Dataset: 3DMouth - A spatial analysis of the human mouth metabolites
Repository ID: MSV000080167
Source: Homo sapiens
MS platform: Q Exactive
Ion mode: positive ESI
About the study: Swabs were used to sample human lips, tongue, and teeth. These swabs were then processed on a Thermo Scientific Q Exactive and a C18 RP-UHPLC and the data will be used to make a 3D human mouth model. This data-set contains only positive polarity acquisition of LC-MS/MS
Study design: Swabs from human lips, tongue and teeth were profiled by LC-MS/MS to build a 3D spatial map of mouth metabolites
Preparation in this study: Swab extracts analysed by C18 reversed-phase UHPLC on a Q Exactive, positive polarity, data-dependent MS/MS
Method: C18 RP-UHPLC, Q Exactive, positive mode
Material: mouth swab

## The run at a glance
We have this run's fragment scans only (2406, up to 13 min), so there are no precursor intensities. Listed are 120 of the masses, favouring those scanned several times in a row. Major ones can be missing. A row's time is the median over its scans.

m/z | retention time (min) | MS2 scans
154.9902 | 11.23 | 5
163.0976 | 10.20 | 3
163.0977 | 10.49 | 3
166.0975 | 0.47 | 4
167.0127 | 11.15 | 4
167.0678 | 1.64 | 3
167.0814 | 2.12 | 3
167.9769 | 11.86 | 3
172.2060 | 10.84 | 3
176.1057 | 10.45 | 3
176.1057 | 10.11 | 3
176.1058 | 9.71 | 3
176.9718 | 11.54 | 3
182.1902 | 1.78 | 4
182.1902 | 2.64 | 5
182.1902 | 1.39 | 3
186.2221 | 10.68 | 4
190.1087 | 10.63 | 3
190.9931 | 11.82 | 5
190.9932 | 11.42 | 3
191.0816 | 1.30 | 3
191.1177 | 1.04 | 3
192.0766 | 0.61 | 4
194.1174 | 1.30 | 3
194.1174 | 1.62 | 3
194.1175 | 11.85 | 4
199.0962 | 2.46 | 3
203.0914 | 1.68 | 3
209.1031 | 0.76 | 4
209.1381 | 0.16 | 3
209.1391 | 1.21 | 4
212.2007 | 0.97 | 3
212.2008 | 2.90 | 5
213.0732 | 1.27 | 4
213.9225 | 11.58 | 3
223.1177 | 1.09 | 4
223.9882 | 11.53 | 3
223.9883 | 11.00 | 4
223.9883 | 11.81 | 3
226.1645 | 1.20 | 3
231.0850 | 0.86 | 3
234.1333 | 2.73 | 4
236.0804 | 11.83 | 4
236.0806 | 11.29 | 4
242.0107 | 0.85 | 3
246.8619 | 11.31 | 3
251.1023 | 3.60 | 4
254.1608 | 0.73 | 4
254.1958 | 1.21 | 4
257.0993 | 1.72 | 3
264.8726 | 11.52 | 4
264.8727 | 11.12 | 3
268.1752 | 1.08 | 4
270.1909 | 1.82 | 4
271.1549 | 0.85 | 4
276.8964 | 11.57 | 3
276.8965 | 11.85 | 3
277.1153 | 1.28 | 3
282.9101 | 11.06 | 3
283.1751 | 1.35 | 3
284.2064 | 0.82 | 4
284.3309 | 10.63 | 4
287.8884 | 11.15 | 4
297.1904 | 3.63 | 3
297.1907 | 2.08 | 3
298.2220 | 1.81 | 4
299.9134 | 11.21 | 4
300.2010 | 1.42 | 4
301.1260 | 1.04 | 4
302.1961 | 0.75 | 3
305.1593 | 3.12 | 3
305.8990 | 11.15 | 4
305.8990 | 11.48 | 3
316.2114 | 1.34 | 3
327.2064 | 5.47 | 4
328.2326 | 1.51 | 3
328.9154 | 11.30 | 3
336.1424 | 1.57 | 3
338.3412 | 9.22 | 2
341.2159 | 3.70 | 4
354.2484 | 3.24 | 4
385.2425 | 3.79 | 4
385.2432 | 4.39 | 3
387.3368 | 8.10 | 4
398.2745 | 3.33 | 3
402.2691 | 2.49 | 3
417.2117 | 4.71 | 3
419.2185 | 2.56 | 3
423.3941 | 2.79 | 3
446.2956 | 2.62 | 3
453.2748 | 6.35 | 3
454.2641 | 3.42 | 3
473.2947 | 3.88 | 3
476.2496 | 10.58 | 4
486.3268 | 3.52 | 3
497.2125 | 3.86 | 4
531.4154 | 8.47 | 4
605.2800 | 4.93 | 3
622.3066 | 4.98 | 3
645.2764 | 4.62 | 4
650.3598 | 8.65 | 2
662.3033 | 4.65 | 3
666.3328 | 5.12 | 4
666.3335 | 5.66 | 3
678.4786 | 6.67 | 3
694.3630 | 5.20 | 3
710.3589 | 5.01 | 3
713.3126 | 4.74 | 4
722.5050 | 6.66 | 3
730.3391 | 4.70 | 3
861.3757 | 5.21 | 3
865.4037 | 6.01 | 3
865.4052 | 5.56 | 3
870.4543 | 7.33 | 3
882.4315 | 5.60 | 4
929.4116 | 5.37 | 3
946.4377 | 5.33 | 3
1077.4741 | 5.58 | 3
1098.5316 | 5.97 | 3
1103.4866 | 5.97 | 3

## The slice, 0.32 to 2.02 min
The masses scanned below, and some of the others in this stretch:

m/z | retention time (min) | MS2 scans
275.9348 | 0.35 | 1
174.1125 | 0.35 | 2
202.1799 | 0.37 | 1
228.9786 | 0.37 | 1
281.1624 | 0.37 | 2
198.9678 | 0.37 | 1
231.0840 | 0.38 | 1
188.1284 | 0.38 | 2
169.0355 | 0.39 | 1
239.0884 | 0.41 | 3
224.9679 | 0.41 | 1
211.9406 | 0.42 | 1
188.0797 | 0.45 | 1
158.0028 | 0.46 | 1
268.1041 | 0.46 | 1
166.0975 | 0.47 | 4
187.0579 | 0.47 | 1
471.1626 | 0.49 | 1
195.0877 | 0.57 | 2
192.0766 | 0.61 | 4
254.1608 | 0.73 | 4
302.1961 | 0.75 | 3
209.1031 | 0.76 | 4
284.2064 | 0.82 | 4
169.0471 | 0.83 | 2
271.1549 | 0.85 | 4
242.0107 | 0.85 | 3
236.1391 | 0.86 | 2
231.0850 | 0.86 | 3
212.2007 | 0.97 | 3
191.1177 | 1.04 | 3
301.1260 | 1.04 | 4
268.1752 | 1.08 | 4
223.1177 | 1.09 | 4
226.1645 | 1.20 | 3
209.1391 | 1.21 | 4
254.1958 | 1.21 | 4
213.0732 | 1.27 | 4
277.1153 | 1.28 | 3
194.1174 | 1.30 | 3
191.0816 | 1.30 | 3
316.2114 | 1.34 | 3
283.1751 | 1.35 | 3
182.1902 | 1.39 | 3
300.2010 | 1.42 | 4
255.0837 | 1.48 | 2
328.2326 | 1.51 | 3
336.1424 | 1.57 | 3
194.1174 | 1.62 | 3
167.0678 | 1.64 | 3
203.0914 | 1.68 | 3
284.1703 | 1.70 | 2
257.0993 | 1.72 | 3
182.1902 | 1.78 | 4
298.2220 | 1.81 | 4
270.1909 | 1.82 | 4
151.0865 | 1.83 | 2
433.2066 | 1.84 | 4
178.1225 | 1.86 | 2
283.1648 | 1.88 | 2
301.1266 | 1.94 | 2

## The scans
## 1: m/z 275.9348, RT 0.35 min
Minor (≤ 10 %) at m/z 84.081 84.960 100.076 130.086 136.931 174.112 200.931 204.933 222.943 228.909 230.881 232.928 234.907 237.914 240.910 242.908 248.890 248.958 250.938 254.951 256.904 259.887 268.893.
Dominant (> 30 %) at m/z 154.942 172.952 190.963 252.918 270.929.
Reads as inorganic or metal-containing ion. (p = 0.80)

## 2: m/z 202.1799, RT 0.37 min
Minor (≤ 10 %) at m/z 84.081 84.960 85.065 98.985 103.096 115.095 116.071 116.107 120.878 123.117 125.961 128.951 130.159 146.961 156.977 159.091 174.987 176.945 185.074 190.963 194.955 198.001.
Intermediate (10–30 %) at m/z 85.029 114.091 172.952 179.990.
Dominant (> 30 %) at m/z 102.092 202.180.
Tentatively 4-Hydroxy-1-(2-hydroxyethyl)-2,2,6,6-tetramethylpiperidine, CC1(C)CC(O)CC(C)(C)N1CCO or a related isomer (C11H23NO2, [M+H]+).

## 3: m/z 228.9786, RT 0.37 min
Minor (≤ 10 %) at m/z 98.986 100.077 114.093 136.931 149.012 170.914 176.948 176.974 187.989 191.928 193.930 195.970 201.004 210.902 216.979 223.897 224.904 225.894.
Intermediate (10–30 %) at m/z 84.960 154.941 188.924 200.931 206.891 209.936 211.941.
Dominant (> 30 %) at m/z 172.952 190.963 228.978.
Reads as inorganic or metal-containing ion. (p = 0.80)

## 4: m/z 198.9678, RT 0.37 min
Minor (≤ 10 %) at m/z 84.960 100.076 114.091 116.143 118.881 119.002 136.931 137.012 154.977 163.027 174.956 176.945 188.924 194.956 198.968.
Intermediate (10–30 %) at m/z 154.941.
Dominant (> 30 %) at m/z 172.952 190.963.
Reads as inorganic or metal-containing ion. (p = 0.80)

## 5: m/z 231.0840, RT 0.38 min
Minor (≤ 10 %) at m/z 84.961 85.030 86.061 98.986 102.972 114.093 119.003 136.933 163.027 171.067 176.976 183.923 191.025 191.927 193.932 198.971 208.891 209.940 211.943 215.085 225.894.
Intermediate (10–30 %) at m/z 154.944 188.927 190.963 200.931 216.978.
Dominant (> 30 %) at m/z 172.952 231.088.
By mass alone: 86.061 C4H8NO+.

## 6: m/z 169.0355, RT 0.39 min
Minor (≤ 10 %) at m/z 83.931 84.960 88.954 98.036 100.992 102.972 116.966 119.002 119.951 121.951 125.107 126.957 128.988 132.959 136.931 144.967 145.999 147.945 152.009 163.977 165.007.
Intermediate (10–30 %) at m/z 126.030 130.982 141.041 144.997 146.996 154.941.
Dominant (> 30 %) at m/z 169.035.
Tentatively Uric acid, O=c1[nH]c(=O)c2[nH]c(O)nc2[nH]1 or a related isomer (C5H4N4O3, [M+H]+).

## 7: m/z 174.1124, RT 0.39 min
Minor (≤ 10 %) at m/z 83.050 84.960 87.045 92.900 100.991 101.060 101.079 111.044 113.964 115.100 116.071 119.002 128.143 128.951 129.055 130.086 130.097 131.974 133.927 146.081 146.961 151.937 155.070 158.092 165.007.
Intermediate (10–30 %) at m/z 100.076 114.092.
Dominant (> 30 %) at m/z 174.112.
C8H16NO3+; most likely C8H15NO3 as [M+H]+. No structure assigned. (p = 0.87).
Fragment ions:
m/z 174.112 C8H16NO3+ precursor
m/z 146.081 C6H12NO3+ (loss of C2H4)
m/z 130.086 C6H12NO2+ (loss of C2H4O)
m/z 129.055 C6H9O3+ (loss of C2H7N)
m/z 116.071 C5H10NO2+ (loss of C3H6O)
m/z 114.092 C6H12NO+ (loss of C2H4O2)
m/z 111.044 C6H7O2+
m/z 101.060 C5H9O2+ (loss of C3H7NO)
m/z 100.076 C5H10NO+ (loss of C3H6O2)
m/z 87.045 C4H7O2+ (loss of C4H9NO)

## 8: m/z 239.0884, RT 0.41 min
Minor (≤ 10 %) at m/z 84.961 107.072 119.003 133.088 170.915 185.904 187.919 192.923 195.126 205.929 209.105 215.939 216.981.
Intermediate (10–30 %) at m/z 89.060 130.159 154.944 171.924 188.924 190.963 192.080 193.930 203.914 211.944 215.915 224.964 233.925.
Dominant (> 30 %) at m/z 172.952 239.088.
By mass alone: 89.060 C4H9O2+.

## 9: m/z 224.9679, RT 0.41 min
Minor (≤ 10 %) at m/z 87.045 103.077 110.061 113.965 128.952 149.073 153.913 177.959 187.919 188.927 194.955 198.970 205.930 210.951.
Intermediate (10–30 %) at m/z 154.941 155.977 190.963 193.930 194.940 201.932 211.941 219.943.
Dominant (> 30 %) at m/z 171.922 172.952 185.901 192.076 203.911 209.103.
Reads as inorganic or metal-containing ion. (p = 0.80)

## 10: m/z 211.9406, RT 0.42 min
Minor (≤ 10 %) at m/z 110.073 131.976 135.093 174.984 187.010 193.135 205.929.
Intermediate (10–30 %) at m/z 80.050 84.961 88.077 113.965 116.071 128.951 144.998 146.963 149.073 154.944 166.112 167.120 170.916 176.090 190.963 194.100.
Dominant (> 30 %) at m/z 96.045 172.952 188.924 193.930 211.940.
Likely iron adduct ion: FeC3H7NO4Cl+. A better scan would help confirm this. (p = 0.85)

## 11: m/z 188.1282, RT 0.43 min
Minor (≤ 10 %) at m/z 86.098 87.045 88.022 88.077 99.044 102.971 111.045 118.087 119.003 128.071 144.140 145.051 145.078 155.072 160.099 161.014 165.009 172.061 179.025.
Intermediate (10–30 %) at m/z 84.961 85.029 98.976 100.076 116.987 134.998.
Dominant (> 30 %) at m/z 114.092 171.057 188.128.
C9H18NO3+; most likely C9H17NO3 as [M+H]+. No structure assigned.

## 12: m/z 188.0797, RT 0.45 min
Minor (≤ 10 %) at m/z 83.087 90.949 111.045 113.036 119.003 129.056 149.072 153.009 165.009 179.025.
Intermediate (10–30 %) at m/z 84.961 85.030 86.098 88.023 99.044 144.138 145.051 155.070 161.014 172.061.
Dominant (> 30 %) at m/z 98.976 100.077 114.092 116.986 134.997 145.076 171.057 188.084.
Ion formula probably C8H11N3NaO+. Another ion of the same compound would help confirm this. Some main peaks are unassigned, so the spectrum may be mixed.

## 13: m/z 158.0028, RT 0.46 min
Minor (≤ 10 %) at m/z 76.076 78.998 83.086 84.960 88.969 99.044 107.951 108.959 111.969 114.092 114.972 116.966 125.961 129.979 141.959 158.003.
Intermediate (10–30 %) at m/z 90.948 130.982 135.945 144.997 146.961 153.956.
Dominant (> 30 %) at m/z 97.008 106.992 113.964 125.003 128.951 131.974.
Reads as inorganic or metal-containing ion. (p = 0.80)

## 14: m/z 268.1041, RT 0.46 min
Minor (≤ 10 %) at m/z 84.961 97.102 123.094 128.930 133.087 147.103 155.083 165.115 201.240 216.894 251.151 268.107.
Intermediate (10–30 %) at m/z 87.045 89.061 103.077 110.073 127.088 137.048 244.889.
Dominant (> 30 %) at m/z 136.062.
Tentatively Adenosine, Nc1ncnc2c1ncn2C1OC(CO)C(O)C1O or a related isomer (C10H13N5O4, [M+H]+). (p = 0.61). Class: Purine nucleosides.
Fragment ions:
m/z 268.107 C10H14N5O4+ precursor
m/z 127.088 C6H11N2O+ (loss of C4H3N3O3)
m/z 110.073 C5H8N3+ (loss of C5H6N2O4)
m/z 103.077 C5H11O2+ (loss of C5H3N5O2)
m/z 89.061 C4H9O2+ (loss of C6H5N5O2)
m/z 87.045 C4H7O2+ (loss of C6H7N5O2)
Ranked candidates for C10H13N5O4 [M+H]+:
Adenosine, Nc1ncnc2c1ncn2C1OC(CO)C(O)C1O, p=17%
other, p=83%

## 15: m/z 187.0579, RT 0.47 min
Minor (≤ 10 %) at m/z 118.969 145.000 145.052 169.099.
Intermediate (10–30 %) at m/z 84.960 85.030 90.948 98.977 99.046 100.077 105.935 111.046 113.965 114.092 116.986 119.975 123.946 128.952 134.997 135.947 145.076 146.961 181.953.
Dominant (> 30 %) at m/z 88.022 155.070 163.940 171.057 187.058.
Ion formula probably C6H12NaO5+. A better scan would help confirm this. Some main peaks are unassigned, so the spectrum may be mixed.

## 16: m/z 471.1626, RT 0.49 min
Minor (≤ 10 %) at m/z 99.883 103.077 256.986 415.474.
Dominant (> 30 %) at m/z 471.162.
[M+K]+ of C20H32O10; best candidate, uncertain: 1,4,7,14,17,20-hexaoxacyclohexacosane-8,13,21,26-tetrone, O=C1CCCCC(=O)OCCOCCOC(=O)CCCCC(=O)OCCOCCO1. (p = 0.60). Class: Carboxylic acids and derivatives. Another ion of the same compound would help confirm this.
Fragment ions:
m/z 471.162 C20H32KO10+ precursor
m/z 256.986 C11H6KO5+
m/z 103.077 C5H11O2+

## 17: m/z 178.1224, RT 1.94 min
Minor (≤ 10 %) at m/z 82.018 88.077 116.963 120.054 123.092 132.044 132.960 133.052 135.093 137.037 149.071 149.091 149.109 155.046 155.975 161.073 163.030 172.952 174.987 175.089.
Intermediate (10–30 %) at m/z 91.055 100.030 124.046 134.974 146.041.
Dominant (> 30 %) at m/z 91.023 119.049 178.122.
Ion formula C11H16NO+; adduct and structure open. A better scan would help confirm this.

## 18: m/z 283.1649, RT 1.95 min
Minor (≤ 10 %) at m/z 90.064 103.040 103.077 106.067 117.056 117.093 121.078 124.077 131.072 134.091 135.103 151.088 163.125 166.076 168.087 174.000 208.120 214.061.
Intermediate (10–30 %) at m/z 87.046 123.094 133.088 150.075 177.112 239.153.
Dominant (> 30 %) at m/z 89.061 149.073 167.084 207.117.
Ion formula probably C14H23N2O4+. (p = 0.53).
Fragment ions:
m/z 167.084 C8H11N2O2+ (loss of C6H12O2)
m/z 163.125 C10H15N2+ (loss of C4H8O4)
m/z 151.088 C8H11N2O+ (loss of C6H12O3)
m/z 149.073 C8H9N2O+ (loss of C6H14O3)
m/z 135.103 C6H15O3+ (loss of C8H8N2O)
m/z 131.072 C6H11O3+ (loss of C8H12N2O)
m/z 123.094 C7H11N2+ (loss of C7H12O4)
m/z 117.093 C6H13O2+ (loss of C8H10N2O2)
m/z 117.056 C5H9O3+ (loss of C9H14N2O)
m/z 106.067 C7H8N+ (loss of C7H15NO4)
m/z 103.077 C5H11O2+ (loss of C9H12N2O2)
m/z 87.046 C4H7O2+ (loss of C10H16N2O2)

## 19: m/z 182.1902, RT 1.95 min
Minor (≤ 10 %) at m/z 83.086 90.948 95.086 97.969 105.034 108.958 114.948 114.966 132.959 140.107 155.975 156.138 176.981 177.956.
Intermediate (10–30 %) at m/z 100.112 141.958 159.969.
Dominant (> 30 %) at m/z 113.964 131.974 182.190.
Ion formula C12H24N+; adduct and structure open. Some main peaks are unassigned, so the spectrum may be mixed.

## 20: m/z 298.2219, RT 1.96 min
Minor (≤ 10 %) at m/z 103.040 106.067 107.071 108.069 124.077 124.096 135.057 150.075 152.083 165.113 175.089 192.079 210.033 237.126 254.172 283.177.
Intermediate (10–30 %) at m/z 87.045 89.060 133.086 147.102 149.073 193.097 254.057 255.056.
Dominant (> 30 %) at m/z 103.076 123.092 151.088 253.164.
Neutral losses: C2H7N to 253.164. By mass alone: 89.060 C4H9O2+, 87.045 C4H7O2+.

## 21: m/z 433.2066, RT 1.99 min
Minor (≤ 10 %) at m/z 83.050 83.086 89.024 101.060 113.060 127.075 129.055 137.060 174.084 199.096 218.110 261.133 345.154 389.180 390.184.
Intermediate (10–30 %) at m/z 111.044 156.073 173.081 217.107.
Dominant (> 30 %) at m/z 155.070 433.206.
[M+H]+ of C20H32O10; best candidate, uncertain: 1,4,7,14,17,20-hexaoxacyclohexacosane-8,13,21,26-tetrone, O=C1CCCCC(=O)OCCOCCOC(=O)CCCCC(=O)OCCOCCO1. (p = 0.67).
Fragment ions:
m/z 433.206 C20H33O10+ precursor
m/z 389.180 C18H29O9+ (loss of C2H4O)
m/z 217.107 C10H17O5+
m/z 173.081 C8H13O4+
m/z 129.055 C6H9O3+
m/z 127.075 C7H11O2+
m/z 111.044 C6H7O2+
m/z 83.050 C5H7O+
Ranked candidates for C20H32O10 [M+H]+:
1,4,7,14,17,20-hexaoxacyclohexacosane-8,13,21,26-tetrone, O=C1CCCCC(=O)OCCOCCOC(=O)CCCCC(=O)OCCOCCO1, p=67%
other, p=33%

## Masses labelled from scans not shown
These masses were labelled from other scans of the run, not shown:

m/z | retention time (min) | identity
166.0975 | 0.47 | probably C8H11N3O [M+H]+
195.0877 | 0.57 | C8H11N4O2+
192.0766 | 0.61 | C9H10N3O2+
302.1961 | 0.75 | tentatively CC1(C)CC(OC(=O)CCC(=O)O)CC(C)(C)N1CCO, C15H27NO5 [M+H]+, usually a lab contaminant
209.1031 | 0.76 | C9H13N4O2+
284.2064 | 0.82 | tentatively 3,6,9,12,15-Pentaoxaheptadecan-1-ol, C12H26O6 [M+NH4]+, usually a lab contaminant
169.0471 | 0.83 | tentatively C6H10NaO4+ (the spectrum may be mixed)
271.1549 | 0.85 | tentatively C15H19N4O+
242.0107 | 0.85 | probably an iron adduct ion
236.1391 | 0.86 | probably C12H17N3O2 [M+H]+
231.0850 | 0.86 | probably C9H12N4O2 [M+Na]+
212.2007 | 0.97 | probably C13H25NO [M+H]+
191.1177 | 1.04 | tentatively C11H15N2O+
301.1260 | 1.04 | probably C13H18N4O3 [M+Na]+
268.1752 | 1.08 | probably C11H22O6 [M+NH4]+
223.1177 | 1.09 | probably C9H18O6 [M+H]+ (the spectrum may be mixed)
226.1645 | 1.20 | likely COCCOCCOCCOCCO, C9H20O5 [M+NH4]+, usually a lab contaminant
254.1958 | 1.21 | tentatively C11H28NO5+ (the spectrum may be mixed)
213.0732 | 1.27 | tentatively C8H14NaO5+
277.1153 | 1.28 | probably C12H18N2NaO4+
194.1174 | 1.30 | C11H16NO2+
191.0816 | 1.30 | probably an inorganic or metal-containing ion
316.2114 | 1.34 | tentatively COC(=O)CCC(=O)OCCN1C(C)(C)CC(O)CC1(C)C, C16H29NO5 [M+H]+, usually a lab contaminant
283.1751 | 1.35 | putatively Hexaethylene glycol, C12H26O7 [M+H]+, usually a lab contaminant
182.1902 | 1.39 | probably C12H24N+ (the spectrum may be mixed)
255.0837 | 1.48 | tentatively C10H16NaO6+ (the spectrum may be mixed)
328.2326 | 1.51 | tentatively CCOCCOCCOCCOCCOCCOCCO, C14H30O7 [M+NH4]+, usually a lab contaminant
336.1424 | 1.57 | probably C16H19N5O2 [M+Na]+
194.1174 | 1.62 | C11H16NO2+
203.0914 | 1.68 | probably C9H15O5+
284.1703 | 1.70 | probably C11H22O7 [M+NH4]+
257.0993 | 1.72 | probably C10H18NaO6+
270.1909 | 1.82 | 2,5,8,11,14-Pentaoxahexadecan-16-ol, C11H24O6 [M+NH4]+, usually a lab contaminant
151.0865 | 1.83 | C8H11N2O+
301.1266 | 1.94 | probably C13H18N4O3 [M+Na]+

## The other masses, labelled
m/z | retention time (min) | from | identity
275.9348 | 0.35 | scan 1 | probably an inorganic or metal-containing ion
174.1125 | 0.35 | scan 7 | probably C8H15NO3 [M+H]+
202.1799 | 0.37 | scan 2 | tentatively 4-Hydroxy-1-(2-hydroxyethyl)-2,2,6,6-tetramethylpiperidine or an isomer, C11H23NO2 [M+H]+, usually a lab contaminant
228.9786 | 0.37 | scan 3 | probably an inorganic or metal-containing ion
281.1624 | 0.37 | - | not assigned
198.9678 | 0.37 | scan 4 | probably an inorganic or metal-containing ion
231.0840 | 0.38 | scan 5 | not assigned
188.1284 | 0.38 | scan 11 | probably C9H17NO3 [M+H]+
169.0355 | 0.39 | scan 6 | tentatively Uric acid or an isomer, C5H4N4O3 [M+H]+
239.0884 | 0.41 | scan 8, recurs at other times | not assigned (perhaps background, or a peak's tail)
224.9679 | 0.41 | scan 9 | probably an inorganic or metal-containing ion
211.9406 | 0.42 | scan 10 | probably an iron adduct ion
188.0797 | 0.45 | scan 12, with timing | probably [M+Na]+ of the molecule that gives 166.0975 (C8H11N3O)
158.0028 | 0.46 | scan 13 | probably an inorganic or metal-containing ion
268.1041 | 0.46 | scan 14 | tentatively Adenosine or an isomer, C10H13N5O4 [M+H]+
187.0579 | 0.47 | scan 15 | tentatively C6H12NaO5+ (the spectrum may be mixed)
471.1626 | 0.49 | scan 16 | tentatively 1,4,7,14,17,20-hexaoxacyclohexacosane-8,13,21,26-tetrone, C20H32O10 [M+K]+, usually a lab contaminant
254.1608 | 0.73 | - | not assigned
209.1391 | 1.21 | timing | probably [M+H]+ of the molecule that gives 226.1645 (likely COCCOCCOCCOCCO), usually a lab contaminant
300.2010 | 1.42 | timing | probably [M+NH4]+ of the molecule that gives 283.1751 (putatively Hexaethylene glycol), usually a lab contaminant
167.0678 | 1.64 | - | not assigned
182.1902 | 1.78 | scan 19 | probably C12H24N+ (the spectrum may be mixed)
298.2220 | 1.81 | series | likely an ethoxylated polymer, in a series 44.026 Da apart in neutral mass
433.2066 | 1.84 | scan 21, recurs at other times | tentatively 1,4,7,14,17,20-hexaoxacyclohexacosane-8,13,21,26-tetrone, C20H32O10 [M+H]+, usually a lab contaminant (perhaps background, or a peak's tail)
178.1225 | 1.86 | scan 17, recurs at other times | probably C11H16NO+ (perhaps background, or a peak's tail)
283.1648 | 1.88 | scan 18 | tentatively C14H23N2O4+

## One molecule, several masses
- At 0.47 min, 2 masses probably come from one molecule, C8H11N3O: 166.0975 [M+H]+ and 188.0797 [M+Na]+.
- At 1.20 min, 2 masses probably come from one molecule, likely COCCOCCOCCOCCO (C9H20O5), usually a lab contaminant: 226.1645 [M+NH4]+ and 209.1391 [M+H]+.
- At 1.35 min, 2 masses probably come from one molecule, putatively Hexaethylene glycol (C12H26O7), usually a lab contaminant: 283.1751 [M+H]+ and 300.2010 [M+NH4]+.